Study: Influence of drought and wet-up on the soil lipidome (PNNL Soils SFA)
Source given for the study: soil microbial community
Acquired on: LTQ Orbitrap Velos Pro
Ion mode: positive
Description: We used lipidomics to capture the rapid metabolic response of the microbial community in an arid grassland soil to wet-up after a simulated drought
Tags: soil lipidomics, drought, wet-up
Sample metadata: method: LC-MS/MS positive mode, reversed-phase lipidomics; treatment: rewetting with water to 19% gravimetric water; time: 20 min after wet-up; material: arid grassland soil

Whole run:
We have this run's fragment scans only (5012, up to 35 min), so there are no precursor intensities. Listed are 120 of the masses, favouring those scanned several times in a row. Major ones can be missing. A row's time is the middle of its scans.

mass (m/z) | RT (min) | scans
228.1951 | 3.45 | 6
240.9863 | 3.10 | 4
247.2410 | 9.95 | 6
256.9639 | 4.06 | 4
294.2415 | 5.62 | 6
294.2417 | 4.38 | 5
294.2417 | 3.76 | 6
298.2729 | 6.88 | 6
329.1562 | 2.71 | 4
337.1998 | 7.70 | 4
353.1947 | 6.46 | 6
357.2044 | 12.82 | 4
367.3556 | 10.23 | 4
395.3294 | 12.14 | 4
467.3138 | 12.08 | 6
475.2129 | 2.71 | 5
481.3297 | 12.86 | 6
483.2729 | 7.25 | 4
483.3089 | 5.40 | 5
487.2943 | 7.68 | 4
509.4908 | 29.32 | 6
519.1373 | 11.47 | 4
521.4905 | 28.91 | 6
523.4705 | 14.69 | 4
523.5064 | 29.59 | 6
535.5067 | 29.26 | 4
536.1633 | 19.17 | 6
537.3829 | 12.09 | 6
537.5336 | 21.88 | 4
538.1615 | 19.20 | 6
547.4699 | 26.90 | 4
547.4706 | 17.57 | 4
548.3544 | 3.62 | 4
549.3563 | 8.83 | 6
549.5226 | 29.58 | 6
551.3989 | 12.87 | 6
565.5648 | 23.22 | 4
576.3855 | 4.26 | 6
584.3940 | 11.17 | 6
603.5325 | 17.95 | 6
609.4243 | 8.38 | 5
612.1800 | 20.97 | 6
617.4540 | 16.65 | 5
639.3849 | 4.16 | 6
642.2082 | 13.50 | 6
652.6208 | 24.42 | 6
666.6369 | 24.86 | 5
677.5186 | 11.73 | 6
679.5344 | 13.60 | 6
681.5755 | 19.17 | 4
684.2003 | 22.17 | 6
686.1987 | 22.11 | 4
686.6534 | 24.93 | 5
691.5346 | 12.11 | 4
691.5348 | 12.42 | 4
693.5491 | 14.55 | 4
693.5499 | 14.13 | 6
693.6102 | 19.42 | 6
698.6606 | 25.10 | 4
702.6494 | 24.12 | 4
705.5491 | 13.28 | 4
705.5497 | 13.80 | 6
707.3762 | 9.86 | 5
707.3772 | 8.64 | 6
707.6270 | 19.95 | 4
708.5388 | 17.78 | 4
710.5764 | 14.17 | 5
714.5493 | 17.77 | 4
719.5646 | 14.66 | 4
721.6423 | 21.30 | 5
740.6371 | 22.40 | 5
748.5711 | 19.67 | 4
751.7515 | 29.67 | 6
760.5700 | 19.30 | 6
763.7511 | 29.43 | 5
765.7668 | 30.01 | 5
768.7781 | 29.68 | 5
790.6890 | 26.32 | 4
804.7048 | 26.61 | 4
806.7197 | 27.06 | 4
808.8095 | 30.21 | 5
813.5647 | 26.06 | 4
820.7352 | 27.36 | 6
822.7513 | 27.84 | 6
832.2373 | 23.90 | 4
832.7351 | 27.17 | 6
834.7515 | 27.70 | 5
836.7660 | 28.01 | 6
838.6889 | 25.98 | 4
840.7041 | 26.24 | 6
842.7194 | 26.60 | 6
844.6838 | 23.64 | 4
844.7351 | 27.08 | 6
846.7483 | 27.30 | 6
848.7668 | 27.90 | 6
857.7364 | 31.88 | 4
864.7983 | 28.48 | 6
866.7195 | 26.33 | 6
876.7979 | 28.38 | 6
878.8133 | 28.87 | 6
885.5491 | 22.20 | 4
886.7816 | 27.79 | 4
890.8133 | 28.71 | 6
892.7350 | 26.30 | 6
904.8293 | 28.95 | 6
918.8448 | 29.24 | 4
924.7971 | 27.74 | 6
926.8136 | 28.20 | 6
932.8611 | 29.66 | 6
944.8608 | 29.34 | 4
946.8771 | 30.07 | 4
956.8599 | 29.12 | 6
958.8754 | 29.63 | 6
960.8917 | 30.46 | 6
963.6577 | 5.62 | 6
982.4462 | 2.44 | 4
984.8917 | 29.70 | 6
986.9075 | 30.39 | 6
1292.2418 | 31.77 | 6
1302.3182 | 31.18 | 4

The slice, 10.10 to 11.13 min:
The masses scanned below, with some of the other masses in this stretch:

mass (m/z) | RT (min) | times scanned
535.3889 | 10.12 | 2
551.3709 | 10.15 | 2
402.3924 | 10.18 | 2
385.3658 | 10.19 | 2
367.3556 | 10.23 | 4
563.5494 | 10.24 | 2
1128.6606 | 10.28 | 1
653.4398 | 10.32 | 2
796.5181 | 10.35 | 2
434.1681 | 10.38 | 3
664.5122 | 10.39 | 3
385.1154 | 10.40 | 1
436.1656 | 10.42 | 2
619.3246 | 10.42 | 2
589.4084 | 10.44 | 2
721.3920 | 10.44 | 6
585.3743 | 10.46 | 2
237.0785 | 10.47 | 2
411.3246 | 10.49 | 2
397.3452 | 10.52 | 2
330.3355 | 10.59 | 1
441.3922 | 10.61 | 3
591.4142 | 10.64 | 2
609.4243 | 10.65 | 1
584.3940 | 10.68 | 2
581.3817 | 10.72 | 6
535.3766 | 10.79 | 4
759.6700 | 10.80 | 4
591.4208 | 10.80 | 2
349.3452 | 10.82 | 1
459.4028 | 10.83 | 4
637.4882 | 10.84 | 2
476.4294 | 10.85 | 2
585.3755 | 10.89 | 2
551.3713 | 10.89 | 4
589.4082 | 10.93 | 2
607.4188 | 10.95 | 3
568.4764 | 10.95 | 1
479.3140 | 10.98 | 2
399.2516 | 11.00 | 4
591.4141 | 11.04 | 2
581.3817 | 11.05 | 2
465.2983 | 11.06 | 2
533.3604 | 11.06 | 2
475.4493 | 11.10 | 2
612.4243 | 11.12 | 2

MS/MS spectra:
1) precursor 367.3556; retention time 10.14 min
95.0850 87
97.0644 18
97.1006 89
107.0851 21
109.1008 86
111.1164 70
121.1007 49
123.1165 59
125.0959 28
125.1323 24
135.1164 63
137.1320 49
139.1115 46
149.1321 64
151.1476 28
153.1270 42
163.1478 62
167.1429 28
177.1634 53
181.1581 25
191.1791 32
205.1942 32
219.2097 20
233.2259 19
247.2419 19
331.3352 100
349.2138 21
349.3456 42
C24H47O2+; most likely C24H46O2 as [M+H]+. No structure assigned. Estimated probability 0.73.
Peaks: 95.0850 = C7H11+ | 97.0644 = C6H9O+ | 97.1006 = C7H13+ | 107.0851 = C8H11+ | 109.1008 = C8H13+ | 111.1164 = C8H15+ | 121.1007 = C9H13+ | 123.1165 = C9H15+ | 125.0959 = C8H13O+ | 125.1323 = C9H17+ | 135.1164 = C10H15+ | 137.1320 = C10H17+ | 139.1115 = C9H15O+ | 149.1321 = C11H17+ | 151.1476 = C11H19+ | 153.1270 = C10H17O+ | 163.1478 = C12H19+ | 167.1429 = C11H19O+ | 177.1634 = C13H21+ | 181.1581 = C12H21O+ | 191.1791 = C14H23+ | 331.3352 = C24H43+ | 349.3456 = C24H45O+

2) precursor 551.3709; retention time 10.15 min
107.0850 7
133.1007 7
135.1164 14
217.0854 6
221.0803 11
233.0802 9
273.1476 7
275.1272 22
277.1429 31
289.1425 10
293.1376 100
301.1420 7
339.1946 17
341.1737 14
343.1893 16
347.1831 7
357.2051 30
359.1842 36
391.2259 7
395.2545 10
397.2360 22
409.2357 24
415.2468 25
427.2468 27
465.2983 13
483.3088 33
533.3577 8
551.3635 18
Tentative composition C35H51O5+. Estimated probability 0.76. Likely class: Prenol lipids.
Peaks: 107.0850 = C8H11+ | 133.1007 = C10H13+ | 135.1164 = C10H15+ | 217.0854 = C13H13O3+ | 221.0803 = C12H13O4+ | 233.0802 = C13H13O4+ | 273.1476 = C17H21O3+ | 275.1272 = C16H19O4+ | 277.1429 = C16H21O4+ | 289.1425 = C17H21O4+ | 293.1376 = C16H21O5+ | 301.1420 = C18H21O4+ | 339.1946 = C22H27O3+ | 341.1737 = C21H25O4+ | 343.1893 = C21H27O4+ | 347.1831 = C20H27O5+ | 357.2051 = C22H29O4+ | 359.1842 = C21H27O5+ | 391.2259 = C26H31O3+ | 397.2360 = C25H33O4+ | 409.2357 = C26H33O4+ | 415.2468 = C25H35O5+ | 427.2468 = C26H35O5+ | 465.2983 = C30H41O4+ | 483.3088 = C30H43O5+

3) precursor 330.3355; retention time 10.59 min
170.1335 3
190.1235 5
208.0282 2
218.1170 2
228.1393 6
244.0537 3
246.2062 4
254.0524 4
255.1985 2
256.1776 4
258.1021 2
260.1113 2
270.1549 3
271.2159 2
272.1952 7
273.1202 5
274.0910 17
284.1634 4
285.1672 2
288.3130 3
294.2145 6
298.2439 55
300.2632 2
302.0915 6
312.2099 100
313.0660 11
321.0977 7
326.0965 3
Tentative composition C20H44NO2+.

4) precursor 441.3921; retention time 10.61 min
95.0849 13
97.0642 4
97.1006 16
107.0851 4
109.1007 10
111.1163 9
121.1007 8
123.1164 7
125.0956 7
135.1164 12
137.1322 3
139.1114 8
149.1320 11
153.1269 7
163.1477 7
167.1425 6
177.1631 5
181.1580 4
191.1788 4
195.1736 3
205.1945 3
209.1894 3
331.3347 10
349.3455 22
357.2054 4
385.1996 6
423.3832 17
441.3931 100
Tentatively the lipid MG 24:1 (C27H52O4, [M+H]+). Estimated probability 0.67.
Peaks: 95.0849 = C7H11+ | 97.0642 = C6H9O+ | 97.1006 = C7H13+ | 107.0851 = C8H11+ | 109.1007 = C8H13+ | 111.1163 = C8H15+ | 121.1007 = C9H13+ | 123.1164 = C9H15+ | 125.0956 = C8H13O+ | 135.1164 = C10H15+ | 137.1322 = C10H17+ | 139.1114 = C9H15O+ | 149.1320 = C11H17+ | 153.1269 = C10H17O+ | 163.1477 = C12H19+ | 167.1425 = C11H19O+ | 177.1631 = C13H21+ | 181.1580 = C12H21O+ | 191.1788 = C14H23+ | 195.1736 = C13H23O+ | 205.1945 = C15H25+ | 209.1894 = C14H25O+ | 331.3347 = C24H43+ | 349.3455 = C24H45O+ | 423.3832 = C27H51O3+ | 441.3931 = C27H53O4+ (precursor)

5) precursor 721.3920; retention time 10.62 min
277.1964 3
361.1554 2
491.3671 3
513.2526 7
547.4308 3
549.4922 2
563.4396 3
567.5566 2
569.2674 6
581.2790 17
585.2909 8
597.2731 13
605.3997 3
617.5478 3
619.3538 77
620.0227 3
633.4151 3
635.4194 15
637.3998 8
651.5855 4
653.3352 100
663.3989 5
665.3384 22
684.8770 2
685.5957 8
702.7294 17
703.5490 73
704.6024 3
Tentative composition C43H53N4O6+.

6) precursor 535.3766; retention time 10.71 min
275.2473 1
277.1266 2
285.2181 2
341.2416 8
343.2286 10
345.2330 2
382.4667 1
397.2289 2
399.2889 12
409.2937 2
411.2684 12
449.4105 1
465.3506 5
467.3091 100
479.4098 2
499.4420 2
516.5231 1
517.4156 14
Tentative composition C35H51O4+. This scan alone may not settle the call. Some main peaks are unassigned, so the spectrum may be mixed.

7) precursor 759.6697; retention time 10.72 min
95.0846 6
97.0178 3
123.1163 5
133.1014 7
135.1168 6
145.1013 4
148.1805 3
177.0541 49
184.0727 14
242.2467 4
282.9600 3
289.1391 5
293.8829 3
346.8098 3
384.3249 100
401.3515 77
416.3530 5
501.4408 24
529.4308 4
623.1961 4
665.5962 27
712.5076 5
Fragments with one fitting formula: 135.1168 C10H15+, 133.1014 C10H13+, 95.0846 C7H11+. Formula candidates: C44H92N2O5P+, score 0.12.

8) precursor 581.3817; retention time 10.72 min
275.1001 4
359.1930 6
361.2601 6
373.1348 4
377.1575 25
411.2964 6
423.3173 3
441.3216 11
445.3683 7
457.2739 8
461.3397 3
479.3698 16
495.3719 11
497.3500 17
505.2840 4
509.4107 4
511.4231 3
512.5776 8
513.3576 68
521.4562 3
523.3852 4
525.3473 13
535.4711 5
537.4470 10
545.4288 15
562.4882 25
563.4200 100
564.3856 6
Tentative composition C36H53O6+. This scan alone may not settle the call. Some main peaks are unassigned, so the spectrum may be mixed.

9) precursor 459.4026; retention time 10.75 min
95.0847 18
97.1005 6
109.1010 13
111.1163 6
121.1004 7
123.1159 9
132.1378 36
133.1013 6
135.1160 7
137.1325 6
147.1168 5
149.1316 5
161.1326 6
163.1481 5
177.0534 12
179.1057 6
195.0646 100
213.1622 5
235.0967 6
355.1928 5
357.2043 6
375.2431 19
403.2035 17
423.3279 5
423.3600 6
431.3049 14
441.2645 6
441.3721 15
Tentative composition C27H55O5+. This scan alone may not settle the call.

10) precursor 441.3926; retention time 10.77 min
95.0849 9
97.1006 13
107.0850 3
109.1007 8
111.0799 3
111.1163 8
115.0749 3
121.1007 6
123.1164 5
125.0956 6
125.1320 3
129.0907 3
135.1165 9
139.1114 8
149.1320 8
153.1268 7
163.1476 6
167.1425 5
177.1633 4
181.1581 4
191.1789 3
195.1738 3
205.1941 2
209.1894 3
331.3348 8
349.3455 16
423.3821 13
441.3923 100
Tentatively the lipid MG 24:1 (C27H52O4, [M+H]+). Estimated probability 0.67.
Peaks: 95.0849 = C7H11+ | 97.1006 = C7H13+ | 107.0850 = C8H11+ | 109.1007 = C8H13+ | 111.0799 = C7H11O+ | 111.1163 = C8H15+ | 115.0749 = C6H11O2+ | 121.1007 = C9H13+ | 123.1164 = C9H15+ | 125.0956 = C8H13O+ | 125.1320 = C9H17+ | 129.0907 = C7H13O2+ | 135.1165 = C10H15+ | 139.1114 = C9H15O+ | 149.1320 = C11H17+ | 153.1268 = C10H17O+ | 163.1476 = C12H19+ | 167.1425 = C11H19O+ | 177.1633 = C13H21+ | 181.1581 = C12H21O+ | 191.1789 = C14H23+ | 195.1738 = C13H23O+ | 205.1941 = C15H25+ | 209.1894 = C14H25O+ | 331.3348 = C24H43+ | 349.3455 = C24H45O+ | 423.3821 = C27H51O3+ | 441.3923 = C27H53O4+ (precursor)

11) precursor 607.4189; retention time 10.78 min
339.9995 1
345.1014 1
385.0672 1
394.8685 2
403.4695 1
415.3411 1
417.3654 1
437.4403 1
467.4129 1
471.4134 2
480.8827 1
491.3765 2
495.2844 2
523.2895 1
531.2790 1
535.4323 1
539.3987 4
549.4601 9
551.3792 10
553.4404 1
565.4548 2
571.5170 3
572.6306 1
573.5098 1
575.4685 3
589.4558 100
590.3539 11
Tentative composition C35H59O8+. This scan alone may not settle the call. Some main peaks are unassigned, so the spectrum may be mixed.

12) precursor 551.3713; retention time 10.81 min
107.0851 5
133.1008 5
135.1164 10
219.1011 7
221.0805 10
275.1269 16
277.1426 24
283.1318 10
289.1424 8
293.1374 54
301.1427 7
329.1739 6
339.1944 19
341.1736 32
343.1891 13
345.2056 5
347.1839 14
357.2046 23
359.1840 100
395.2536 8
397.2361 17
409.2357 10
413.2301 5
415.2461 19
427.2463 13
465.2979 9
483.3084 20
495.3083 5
Tentative composition C35H51O5+. Estimated probability 0.76.
Peaks: 107.0851 = C8H11+ | 133.1008 = C10H13+ | 135.1164 = C10H15+ | 219.1011 = C13H15O3+ | 221.0805 = C12H13O4+ | 275.1269 = C16H19O4+ | 277.1426 = C16H21O4+ | 283.1318 = C18H19O3+ | 289.1424 = C17H21O4+ | 293.1374 = C16H21O5+ | 301.1427 = C18H21O4+ | 329.1739 = C20H25O4+ | 339.1944 = C22H27O3+ | 341.1736 = C21H25O4+ | 343.1891 = C21H27O4+ | 345.2056 = C21H29O4+ | 347.1839 = C20H27O5+ | 357.2046 = C22H29O4+ | 359.1840 = C21H27O5+ | 397.2361 = C25H33O4+ | 409.2357 = C26H33O4+ | 413.2301 = C25H33O5+ | 415.2461 = C25H35O5+ | 427.2463 = C26H35O5+ | 465.2979 = C30H41O4+ | 483.3084 = C30H43O5+ | 495.3083 = C31H43O5+

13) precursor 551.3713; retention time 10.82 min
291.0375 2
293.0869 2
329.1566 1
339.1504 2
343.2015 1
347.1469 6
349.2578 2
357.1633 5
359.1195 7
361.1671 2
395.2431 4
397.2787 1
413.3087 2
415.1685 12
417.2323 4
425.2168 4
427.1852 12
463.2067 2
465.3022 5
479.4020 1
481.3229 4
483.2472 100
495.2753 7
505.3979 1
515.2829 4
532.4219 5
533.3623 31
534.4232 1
Tentative composition C35H51O5+. This scan alone may not settle the call. Some main peaks are unassigned, so the spectrum may be mixed.

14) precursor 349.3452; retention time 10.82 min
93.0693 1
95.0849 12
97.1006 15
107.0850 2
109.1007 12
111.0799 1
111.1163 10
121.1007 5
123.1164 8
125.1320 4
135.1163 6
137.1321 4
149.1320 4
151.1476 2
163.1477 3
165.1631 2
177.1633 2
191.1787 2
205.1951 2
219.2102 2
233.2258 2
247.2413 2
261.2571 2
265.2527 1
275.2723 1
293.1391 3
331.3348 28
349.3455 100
Composition C24H45O+; not identified further. Estimated probability 1.00.
Peaks: 95.0849 = C7H11+ | 97.1006 = C7H13+ | 107.0850 = C8H11+ | 109.1007 = C8H13+ | 111.1163 = C8H15+ | 121.1007 = C9H13+ | 123.1164 = C9H15+ | 125.1320 = C9H17+ | 135.1163 = C10H15+ | 137.1321 = C10H17+ | 149.1320 = C11H17+ | 151.1476 = C11H19+ | 163.1477 = C12H19+ | 165.1631 = C12H21+ | 177.1633 = C13H21+ | 191.1787 = C14H23+ | 205.1951 = C15H25+ | 219.2102 = C16H27+ | 233.2258 = C17H29+ | 247.2413 = C18H31+ | 261.2571 = C19H33+ | 275.2723 = C20H35+ | 331.3348 = C24H43+ | 349.3455 = C24H45O+ (precursor)

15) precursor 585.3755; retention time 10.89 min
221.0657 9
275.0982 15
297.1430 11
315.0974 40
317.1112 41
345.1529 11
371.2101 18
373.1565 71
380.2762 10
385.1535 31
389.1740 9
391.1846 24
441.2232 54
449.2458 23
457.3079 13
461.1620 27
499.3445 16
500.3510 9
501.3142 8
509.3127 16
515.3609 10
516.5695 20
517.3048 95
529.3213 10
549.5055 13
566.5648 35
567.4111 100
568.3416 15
Tentative composition C35H53O7+. This scan alone may not settle the call. Some main peaks are unassigned, so the spectrum may be mixed.

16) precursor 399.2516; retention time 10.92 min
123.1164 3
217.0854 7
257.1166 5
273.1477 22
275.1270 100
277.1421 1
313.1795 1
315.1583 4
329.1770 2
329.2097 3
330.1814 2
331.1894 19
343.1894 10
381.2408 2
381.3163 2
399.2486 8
Composition C25H35O4+; not identified further. Estimated probability 1.00.
Peaks: 217.0854 = C13H13O3+ | 257.1166 = C16H17O3+ | 273.1477 = C17H21O3+ | 275.1270 = C16H19O4+ | 331.1894 = C20H27O4+ | 343.1894 = C21H27O4+ | 399.2486 = C25H35O4+ (precursor)

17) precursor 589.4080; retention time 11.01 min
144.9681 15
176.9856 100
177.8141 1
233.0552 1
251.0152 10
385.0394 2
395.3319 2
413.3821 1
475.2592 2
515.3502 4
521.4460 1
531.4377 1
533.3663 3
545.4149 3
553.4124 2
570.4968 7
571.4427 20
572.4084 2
Tentative composition C30H62KO8+. Another ion of the same compound would help confirm this. Some main peaks are unassigned, so the spectrum may be mixed.

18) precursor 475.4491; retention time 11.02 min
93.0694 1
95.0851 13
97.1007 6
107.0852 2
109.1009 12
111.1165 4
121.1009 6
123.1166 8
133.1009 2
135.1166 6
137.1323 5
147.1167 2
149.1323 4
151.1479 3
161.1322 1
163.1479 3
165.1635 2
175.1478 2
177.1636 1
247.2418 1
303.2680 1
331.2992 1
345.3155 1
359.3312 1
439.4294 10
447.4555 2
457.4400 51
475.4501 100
Composition C32H59O2+; not identified further. Estimated probability 0.99. Likely class: Fatty Acyls.
Peaks: 95.0851 = C7H11+ | 97.1007 = C7H13+ | 107.0852 = C8H11+ | 109.1009 = C8H13+ | 111.1165 = C8H15+ | 121.1009 = C9H13+ | 123.1166 = C9H15+ | 135.1166 = C10H15+ | 137.1323 = C10H17+ | 149.1323 = C11H17+ | 151.1479 = C11H19+ | 163.1479 = C12H19+ | 175.1478 = C13H19+ | 439.4294 = C32H55+ | 457.4400 = C32H57O+ | 475.4501 = C32H59O2+ (precursor)

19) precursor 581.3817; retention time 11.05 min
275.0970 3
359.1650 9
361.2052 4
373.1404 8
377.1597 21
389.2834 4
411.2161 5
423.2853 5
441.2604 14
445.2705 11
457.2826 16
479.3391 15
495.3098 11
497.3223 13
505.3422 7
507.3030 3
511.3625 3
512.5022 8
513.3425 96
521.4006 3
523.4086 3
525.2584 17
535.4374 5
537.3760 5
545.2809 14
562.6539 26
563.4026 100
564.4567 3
Tentative composition C36H53O6+. This scan alone may not settle the call. Some main peaks are unassigned, so the spectrum may be mixed.

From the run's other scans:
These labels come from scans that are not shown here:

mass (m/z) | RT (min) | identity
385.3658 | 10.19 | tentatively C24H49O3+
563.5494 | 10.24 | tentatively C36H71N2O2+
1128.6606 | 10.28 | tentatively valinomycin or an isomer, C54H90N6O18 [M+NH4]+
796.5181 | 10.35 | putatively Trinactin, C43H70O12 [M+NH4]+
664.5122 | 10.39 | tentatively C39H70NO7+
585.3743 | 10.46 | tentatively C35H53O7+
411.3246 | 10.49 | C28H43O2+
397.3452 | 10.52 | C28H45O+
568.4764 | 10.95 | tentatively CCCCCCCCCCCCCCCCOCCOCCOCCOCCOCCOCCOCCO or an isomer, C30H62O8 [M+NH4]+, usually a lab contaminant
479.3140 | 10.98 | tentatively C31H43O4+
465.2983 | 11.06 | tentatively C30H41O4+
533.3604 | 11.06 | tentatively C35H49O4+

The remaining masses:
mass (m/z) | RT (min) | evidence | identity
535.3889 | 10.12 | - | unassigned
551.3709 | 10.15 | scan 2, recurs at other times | tentatively C35H51O5+ (perhaps background, or a peak's tail)
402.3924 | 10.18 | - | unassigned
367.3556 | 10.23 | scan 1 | probably C24H46O2 [M+H]+
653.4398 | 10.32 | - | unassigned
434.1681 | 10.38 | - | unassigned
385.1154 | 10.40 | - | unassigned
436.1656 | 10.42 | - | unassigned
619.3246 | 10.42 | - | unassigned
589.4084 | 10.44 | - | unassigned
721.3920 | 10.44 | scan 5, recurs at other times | tentatively C43H53N4O6+ (perhaps background, or a peak's tail)
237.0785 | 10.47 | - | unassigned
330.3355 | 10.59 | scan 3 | tentatively C20H44NO2+
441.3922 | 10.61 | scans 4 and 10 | tentatively MG 24:1, C27H52O4 [M+H]+
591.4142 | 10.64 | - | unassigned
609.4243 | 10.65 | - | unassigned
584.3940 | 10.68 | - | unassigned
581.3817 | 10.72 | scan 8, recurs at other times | tentatively C36H53O6+ (the spectrum may be mixed) (perhaps background, or a peak's tail)
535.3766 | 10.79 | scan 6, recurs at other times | tentatively C35H51O4+ (the spectrum may be mixed) (perhaps background, or a peak's tail)
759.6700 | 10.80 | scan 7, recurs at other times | unassigned (perhaps background, or a peak's tail)
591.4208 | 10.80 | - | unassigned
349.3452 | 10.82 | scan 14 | C24H45O+
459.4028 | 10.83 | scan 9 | tentatively C27H55O5+
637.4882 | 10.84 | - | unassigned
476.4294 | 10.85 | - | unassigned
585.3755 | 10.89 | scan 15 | tentatively C35H53O7+ (the spectrum may be mixed)
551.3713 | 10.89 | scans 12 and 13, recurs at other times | tentatively C35H51O5+ (perhaps background, or a peak's tail)
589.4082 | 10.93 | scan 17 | tentatively C30H62KO8+ (the spectrum may be mixed)
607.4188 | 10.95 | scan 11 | tentatively C35H59O8+ (the spectrum may be mixed)
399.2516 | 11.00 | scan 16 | C25H35O4+
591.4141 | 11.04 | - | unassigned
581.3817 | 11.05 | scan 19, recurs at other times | tentatively C36H53O6+ (the spectrum may be mixed) (perhaps background, or a peak's tail)
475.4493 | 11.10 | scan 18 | C32H59O2+
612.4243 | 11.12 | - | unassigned